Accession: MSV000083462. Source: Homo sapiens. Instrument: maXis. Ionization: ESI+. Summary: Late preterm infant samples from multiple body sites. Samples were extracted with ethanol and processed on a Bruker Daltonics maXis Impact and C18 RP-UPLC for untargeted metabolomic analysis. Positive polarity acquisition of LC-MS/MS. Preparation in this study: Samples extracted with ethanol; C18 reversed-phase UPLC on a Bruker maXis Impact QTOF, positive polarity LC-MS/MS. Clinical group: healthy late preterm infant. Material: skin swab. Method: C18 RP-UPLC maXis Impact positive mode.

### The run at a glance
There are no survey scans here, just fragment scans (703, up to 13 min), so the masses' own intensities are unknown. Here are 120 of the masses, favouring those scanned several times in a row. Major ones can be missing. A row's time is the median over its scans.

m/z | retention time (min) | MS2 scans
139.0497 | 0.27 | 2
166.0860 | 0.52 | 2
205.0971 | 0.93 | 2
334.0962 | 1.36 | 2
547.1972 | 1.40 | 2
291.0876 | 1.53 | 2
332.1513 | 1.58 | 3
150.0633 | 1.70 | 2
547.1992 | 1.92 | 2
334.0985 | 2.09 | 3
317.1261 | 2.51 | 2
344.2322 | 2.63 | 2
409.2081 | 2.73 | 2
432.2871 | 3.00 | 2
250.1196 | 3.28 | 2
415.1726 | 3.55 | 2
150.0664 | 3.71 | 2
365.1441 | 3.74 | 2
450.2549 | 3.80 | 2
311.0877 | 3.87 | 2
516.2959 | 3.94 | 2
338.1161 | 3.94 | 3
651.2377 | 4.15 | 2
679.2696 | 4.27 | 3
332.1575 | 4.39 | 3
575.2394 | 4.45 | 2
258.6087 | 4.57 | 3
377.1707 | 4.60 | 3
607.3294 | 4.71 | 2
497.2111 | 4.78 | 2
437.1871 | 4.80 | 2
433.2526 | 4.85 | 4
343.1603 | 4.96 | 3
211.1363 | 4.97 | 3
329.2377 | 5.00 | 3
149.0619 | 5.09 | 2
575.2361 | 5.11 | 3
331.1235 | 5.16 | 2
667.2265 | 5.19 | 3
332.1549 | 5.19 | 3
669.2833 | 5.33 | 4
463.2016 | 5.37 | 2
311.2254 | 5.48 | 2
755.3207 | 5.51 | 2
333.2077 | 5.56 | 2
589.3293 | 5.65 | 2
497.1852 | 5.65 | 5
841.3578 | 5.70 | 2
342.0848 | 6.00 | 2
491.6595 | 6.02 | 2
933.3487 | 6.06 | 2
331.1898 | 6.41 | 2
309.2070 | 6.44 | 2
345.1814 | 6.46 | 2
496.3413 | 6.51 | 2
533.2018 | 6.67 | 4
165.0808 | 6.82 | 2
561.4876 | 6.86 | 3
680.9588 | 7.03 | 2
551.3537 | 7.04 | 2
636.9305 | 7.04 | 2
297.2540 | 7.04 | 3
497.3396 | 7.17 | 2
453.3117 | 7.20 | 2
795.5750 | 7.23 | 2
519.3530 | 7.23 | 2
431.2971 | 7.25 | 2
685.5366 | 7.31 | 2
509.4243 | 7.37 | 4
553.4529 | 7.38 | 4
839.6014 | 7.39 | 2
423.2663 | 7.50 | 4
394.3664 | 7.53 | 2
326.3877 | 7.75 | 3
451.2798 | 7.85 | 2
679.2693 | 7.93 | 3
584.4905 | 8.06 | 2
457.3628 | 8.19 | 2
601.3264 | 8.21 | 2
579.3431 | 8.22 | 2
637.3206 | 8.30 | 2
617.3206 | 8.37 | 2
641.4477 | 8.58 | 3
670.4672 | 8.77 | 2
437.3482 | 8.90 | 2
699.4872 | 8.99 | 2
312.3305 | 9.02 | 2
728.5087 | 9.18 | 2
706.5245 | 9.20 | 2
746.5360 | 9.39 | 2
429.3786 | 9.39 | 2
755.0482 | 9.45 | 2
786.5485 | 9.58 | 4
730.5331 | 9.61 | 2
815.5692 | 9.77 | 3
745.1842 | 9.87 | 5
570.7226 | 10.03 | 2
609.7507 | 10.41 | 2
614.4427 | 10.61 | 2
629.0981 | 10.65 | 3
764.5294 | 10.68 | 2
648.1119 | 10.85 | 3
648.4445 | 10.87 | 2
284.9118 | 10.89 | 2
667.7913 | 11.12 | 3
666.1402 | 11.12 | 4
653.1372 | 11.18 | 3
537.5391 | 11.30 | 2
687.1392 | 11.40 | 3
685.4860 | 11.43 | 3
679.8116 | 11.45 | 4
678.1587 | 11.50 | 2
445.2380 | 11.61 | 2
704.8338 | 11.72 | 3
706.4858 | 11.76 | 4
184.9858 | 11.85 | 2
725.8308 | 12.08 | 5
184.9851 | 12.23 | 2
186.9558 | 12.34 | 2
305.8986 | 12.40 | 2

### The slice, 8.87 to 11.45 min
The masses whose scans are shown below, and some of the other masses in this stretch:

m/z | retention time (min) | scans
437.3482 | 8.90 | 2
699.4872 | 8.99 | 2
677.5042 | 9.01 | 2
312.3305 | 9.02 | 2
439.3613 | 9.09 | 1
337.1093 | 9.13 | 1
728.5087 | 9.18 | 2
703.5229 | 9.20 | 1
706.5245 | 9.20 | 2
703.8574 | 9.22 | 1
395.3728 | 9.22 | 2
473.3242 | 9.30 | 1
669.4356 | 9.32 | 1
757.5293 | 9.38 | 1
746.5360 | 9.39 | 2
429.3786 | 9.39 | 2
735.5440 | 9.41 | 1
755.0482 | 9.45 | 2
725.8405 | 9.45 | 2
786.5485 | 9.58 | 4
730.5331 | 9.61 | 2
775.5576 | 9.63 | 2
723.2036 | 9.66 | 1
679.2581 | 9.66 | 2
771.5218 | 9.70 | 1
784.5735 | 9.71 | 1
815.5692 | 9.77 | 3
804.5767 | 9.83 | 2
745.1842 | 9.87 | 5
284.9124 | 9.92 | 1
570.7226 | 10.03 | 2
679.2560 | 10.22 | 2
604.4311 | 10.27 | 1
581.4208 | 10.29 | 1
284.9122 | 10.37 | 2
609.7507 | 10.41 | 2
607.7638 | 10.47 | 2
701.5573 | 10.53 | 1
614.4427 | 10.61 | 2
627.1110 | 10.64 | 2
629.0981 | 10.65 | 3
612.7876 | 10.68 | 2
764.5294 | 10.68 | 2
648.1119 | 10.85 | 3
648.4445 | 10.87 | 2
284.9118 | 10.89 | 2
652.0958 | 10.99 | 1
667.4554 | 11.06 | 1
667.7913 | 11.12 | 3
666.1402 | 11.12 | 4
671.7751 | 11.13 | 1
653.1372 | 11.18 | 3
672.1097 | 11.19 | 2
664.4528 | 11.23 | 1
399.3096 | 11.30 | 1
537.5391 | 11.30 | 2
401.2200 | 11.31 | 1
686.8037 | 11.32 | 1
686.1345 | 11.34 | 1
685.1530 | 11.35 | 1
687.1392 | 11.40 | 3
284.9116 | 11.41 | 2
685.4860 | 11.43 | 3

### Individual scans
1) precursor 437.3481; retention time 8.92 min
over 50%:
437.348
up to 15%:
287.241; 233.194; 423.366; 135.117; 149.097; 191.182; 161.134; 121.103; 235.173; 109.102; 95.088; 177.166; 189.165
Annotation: Fragments with one fitting formula: 121.103 C9H13+, 109.102 C8H13+.

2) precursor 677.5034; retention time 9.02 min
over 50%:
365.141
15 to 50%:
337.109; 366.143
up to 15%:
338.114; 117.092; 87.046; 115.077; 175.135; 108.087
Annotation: Ion formula probably C37H70N2NaO7+. This scan alone may not settle the call.

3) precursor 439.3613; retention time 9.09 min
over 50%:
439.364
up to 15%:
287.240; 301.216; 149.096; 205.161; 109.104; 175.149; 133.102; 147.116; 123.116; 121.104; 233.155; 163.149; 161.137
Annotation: Formula candidates: C30H47O2+, score 0.42.

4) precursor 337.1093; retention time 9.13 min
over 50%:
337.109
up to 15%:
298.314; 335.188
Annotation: Ion formula probably C18H18NaO5+. This scan alone may not settle the call.

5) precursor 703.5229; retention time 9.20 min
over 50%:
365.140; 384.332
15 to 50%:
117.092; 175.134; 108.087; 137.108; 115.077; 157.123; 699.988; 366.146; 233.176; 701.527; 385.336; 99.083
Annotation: Fragments with one fitting formula: 137.108 C8H13N2+, 115.077 C6H11O2+.

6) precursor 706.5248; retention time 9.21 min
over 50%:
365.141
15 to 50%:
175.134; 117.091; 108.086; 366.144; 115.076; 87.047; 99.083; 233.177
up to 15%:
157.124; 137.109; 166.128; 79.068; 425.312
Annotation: Fragments with one fitting formula: 157.124 C9H17O2+, 137.109 C8H13N2+.

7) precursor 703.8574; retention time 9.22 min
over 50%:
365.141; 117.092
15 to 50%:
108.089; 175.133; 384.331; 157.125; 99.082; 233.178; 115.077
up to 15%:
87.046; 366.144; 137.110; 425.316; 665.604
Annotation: Fragments with one fitting formula: 115.077 C6H11O2+, 87.046 C4H7O2+.

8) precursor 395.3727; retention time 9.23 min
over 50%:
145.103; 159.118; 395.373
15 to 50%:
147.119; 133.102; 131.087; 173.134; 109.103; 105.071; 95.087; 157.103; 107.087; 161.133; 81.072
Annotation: Fragments with one fitting formula: 109.103 C8H13+, 107.087 C8H11+, 95.087 C7H11+, 81.072 C6H9+.

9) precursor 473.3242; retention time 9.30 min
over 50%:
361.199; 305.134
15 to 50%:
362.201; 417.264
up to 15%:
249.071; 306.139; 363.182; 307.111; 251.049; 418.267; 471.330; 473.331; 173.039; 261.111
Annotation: Ion formula probably C29H46O3P+. This scan alone may not settle the call. Much of the strong signal is not assigned to this ion.

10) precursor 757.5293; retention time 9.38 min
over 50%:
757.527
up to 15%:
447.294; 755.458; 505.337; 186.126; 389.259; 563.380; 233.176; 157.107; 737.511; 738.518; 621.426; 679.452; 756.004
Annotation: Ion formula probably C42H75N2NaO6P+. Another ion of the same compound would help confirm this.

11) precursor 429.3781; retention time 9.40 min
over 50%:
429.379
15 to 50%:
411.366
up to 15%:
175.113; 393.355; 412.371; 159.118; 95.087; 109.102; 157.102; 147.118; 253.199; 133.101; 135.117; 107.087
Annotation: [M+H]+ of C29H48O2; a weak lead is CCC(CCC(C)C1CCC2C3C(=O)C=C4CC(O)CCC4(C)C3CCC12C)C(C)C or something close to it. Class: Steroids and steroid derivatives.
Annotated peaks: 95.087 = C7H11+ | 107.087 = C8H11+ | 109.102 = C8H13+ | 133.101 = C10H13+ | 135.117 = C10H15+ | 147.118 = C11H15+ | 157.102 = C12H13+ | 159.118 = C12H15+ | 175.113 = C12H15O+ | 393.355 = C29H45+ | 411.366 = C29H47O+
Structure candidates for C29H48O2 [M+H]+, most likely first: CCC(CCC(C)C1CCC2C3C(=O)C=C4CC(O)CCC4(C)C3CCC12C)C(C)C: 35% | CCC(CCC(C)C1CCC2C3C(C=O)=C4CC(O)CCC4(C)C3CCC12C)C(C)C: 7% | Stigmastane-3,6-dione, CCC(CCC(C)C1CCC2C3CC(=O)C4CC(=O)CCC4(C)C3CCC12C)C(C)C: 5% | other: 53%

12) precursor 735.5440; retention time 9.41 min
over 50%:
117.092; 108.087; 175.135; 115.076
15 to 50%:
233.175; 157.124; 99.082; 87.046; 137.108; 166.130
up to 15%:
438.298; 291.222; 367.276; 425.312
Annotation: Ion formula probably C42H76N2O6P+. This scan alone may not settle the call.
Annotated peaks: 87.046 = C4H7O2+ | 99.082 = C6H11O+ | 115.076 = C6H11O2+ | 117.092 = C6H13O2+ | 157.124 = C9H17O2+ | 425.312 = C20H46N2O5P+ | 438.298 = C21H45NO6P+

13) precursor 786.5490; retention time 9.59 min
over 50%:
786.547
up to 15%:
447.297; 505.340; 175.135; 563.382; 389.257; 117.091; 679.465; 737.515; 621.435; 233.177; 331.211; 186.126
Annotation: Ion formula probably C44H78NNaO7P+. Another ion of the same compound would help confirm this.
Annotated peaks: 117.091 = C6H13O2+ | 175.135 = C9H19O3+ | 233.177 = C12H25O4+ | 786.547 = C44H78NNaO7P+ (precursor)

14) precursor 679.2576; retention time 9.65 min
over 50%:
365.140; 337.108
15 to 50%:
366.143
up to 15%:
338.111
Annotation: Formula candidates: C33H43O15+, score 0.28.

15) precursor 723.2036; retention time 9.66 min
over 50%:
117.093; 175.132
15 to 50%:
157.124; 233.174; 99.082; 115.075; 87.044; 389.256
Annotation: Fragments with one fitting formula: 157.124 C9H17O2+, 87.044 C4H7O2+.

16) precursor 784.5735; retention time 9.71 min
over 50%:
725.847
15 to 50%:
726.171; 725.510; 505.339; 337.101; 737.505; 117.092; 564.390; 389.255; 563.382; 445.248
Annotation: Ion formula probably C44H83NO6PS+. This scan alone may not settle the call.

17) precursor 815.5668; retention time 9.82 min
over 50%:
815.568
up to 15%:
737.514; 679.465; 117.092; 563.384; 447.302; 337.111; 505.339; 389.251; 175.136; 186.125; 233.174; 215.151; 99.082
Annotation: Ion formula probably C46H81NaO8P+. Another ion of the same compound would help confirm this.
Annotated peaks: 99.082 = C6H11O+ | 117.092 = C6H13O2+ | 233.174 = C12H25O4+

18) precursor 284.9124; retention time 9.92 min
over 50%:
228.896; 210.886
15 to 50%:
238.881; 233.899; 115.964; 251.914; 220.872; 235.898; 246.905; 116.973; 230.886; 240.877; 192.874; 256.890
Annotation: Likely inorganic or metal-containing ion.

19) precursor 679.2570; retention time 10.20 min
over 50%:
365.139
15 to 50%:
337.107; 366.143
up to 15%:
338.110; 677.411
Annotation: Formula candidates: C31H44NaO15+, score 0.09.

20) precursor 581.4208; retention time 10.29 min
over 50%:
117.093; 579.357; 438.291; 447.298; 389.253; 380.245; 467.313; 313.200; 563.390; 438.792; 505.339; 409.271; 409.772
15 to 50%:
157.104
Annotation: Fragments with one fitting formula: 117.093 C6H13O2+.

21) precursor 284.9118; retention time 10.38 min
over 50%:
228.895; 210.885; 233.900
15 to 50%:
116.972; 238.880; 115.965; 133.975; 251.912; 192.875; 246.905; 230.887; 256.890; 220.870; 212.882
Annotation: Likely inorganic or metal-containing ion.

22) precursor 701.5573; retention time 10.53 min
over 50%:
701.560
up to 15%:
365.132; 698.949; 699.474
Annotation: Ion formula probably C38H78NaO9+. Another ion of the same compound would help confirm this.

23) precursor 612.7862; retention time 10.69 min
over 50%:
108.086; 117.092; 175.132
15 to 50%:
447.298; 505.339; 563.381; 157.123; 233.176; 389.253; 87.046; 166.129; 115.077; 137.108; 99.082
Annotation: Fragments with one fitting formula: 115.077 C6H11O2+, 99.082 C6H11O+, 87.046 C4H7O2+.

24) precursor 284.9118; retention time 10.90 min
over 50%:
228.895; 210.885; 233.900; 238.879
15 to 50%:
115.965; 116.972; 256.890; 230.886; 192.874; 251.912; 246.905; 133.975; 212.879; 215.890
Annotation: Likely inorganic or metal-containing ion.

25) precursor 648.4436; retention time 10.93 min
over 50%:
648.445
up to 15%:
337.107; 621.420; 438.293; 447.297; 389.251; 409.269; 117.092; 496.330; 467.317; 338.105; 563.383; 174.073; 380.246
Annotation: Formula candidates: C35H63NNaO8+, score 0.09.

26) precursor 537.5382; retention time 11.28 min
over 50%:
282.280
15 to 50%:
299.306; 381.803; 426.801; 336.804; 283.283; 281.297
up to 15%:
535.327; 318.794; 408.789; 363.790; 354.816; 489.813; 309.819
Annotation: [M+H]+ of C34H68N2O2; a weak lead is N-[2-(hexadecanoylamino)ethyl]hexadecanamide, CCCCCCCCCCCCCCCC(=O)NCCNC(=O)CCCCCCCCCCCCCCC or something close to it. Class: Fatty Acyls.
Annotated peaks: 281.297 = C18H37N2+ | 282.280 = C18H36NO+ | 299.306 = C18H39N2O+

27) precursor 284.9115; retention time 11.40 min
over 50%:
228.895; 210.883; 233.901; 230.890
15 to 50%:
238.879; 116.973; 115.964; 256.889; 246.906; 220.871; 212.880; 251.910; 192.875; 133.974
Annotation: Likely inorganic or metal-containing ion.

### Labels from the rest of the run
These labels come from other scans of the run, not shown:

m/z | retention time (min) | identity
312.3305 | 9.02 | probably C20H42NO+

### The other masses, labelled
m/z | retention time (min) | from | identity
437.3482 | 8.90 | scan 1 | unassigned
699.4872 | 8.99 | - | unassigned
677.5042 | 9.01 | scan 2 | tentatively C37H70N2NaO7+
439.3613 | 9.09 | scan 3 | unassigned
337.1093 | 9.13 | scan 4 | tentatively C18H18NaO5+
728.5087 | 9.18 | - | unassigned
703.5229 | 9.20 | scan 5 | unassigned
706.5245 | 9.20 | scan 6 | unassigned
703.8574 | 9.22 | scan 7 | unassigned
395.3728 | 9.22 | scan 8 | unassigned
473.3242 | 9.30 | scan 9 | tentatively C29H46O3P+ (the spectrum may be mixed)
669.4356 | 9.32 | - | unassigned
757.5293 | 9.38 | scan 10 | tentatively C42H75N2NaO6P+
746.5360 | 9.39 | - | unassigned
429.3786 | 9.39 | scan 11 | tentatively CCC(CCC(C)C1CCC2C3C(=O)C=C4CC(O)CCC4(C)C3CCC12C)C(C)C or an isomer, C29H48O2 [M+H]+
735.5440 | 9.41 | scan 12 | tentatively C42H76N2O6P+
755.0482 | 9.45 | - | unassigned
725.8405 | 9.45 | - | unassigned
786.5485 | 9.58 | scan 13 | tentatively C44H78NNaO7P+
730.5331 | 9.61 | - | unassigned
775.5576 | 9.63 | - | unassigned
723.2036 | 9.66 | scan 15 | unassigned
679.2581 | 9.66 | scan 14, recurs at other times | unassigned (perhaps background, or a peak's tail)
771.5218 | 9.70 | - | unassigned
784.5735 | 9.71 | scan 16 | tentatively C44H83NO6PS+
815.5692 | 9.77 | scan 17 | tentatively C46H81NaO8P+
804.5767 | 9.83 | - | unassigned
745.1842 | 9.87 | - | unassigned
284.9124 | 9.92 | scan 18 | probably an inorganic or metal-containing ion
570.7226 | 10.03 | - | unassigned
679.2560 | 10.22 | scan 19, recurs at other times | unassigned (perhaps background, or a peak's tail)
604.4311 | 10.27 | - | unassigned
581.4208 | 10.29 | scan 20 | unassigned
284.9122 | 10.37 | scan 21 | probably an inorganic or metal-containing ion
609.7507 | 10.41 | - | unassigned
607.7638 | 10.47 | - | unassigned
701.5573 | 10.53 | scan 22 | tentatively C38H78NaO9+
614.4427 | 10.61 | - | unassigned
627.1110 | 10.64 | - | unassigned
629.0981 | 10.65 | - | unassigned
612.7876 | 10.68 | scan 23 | unassigned
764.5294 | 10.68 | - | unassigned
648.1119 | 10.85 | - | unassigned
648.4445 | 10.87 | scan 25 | unassigned
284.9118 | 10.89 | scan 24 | probably an inorganic or metal-containing ion
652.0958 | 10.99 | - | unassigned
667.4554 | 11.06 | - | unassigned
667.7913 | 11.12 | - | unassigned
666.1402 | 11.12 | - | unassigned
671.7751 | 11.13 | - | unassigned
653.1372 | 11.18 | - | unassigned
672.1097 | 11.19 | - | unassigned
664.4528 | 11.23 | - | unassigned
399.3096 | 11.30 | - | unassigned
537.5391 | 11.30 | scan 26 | tentatively N-[2-(hexadecanoylamino)ethyl]hexadecanamide or an isomer, C34H68N2O2 [M+H]+, usually a lab contaminant
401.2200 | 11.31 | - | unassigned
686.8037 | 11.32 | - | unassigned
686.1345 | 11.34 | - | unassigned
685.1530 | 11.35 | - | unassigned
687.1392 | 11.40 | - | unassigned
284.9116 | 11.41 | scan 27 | probably an inorganic or metal-containing ion
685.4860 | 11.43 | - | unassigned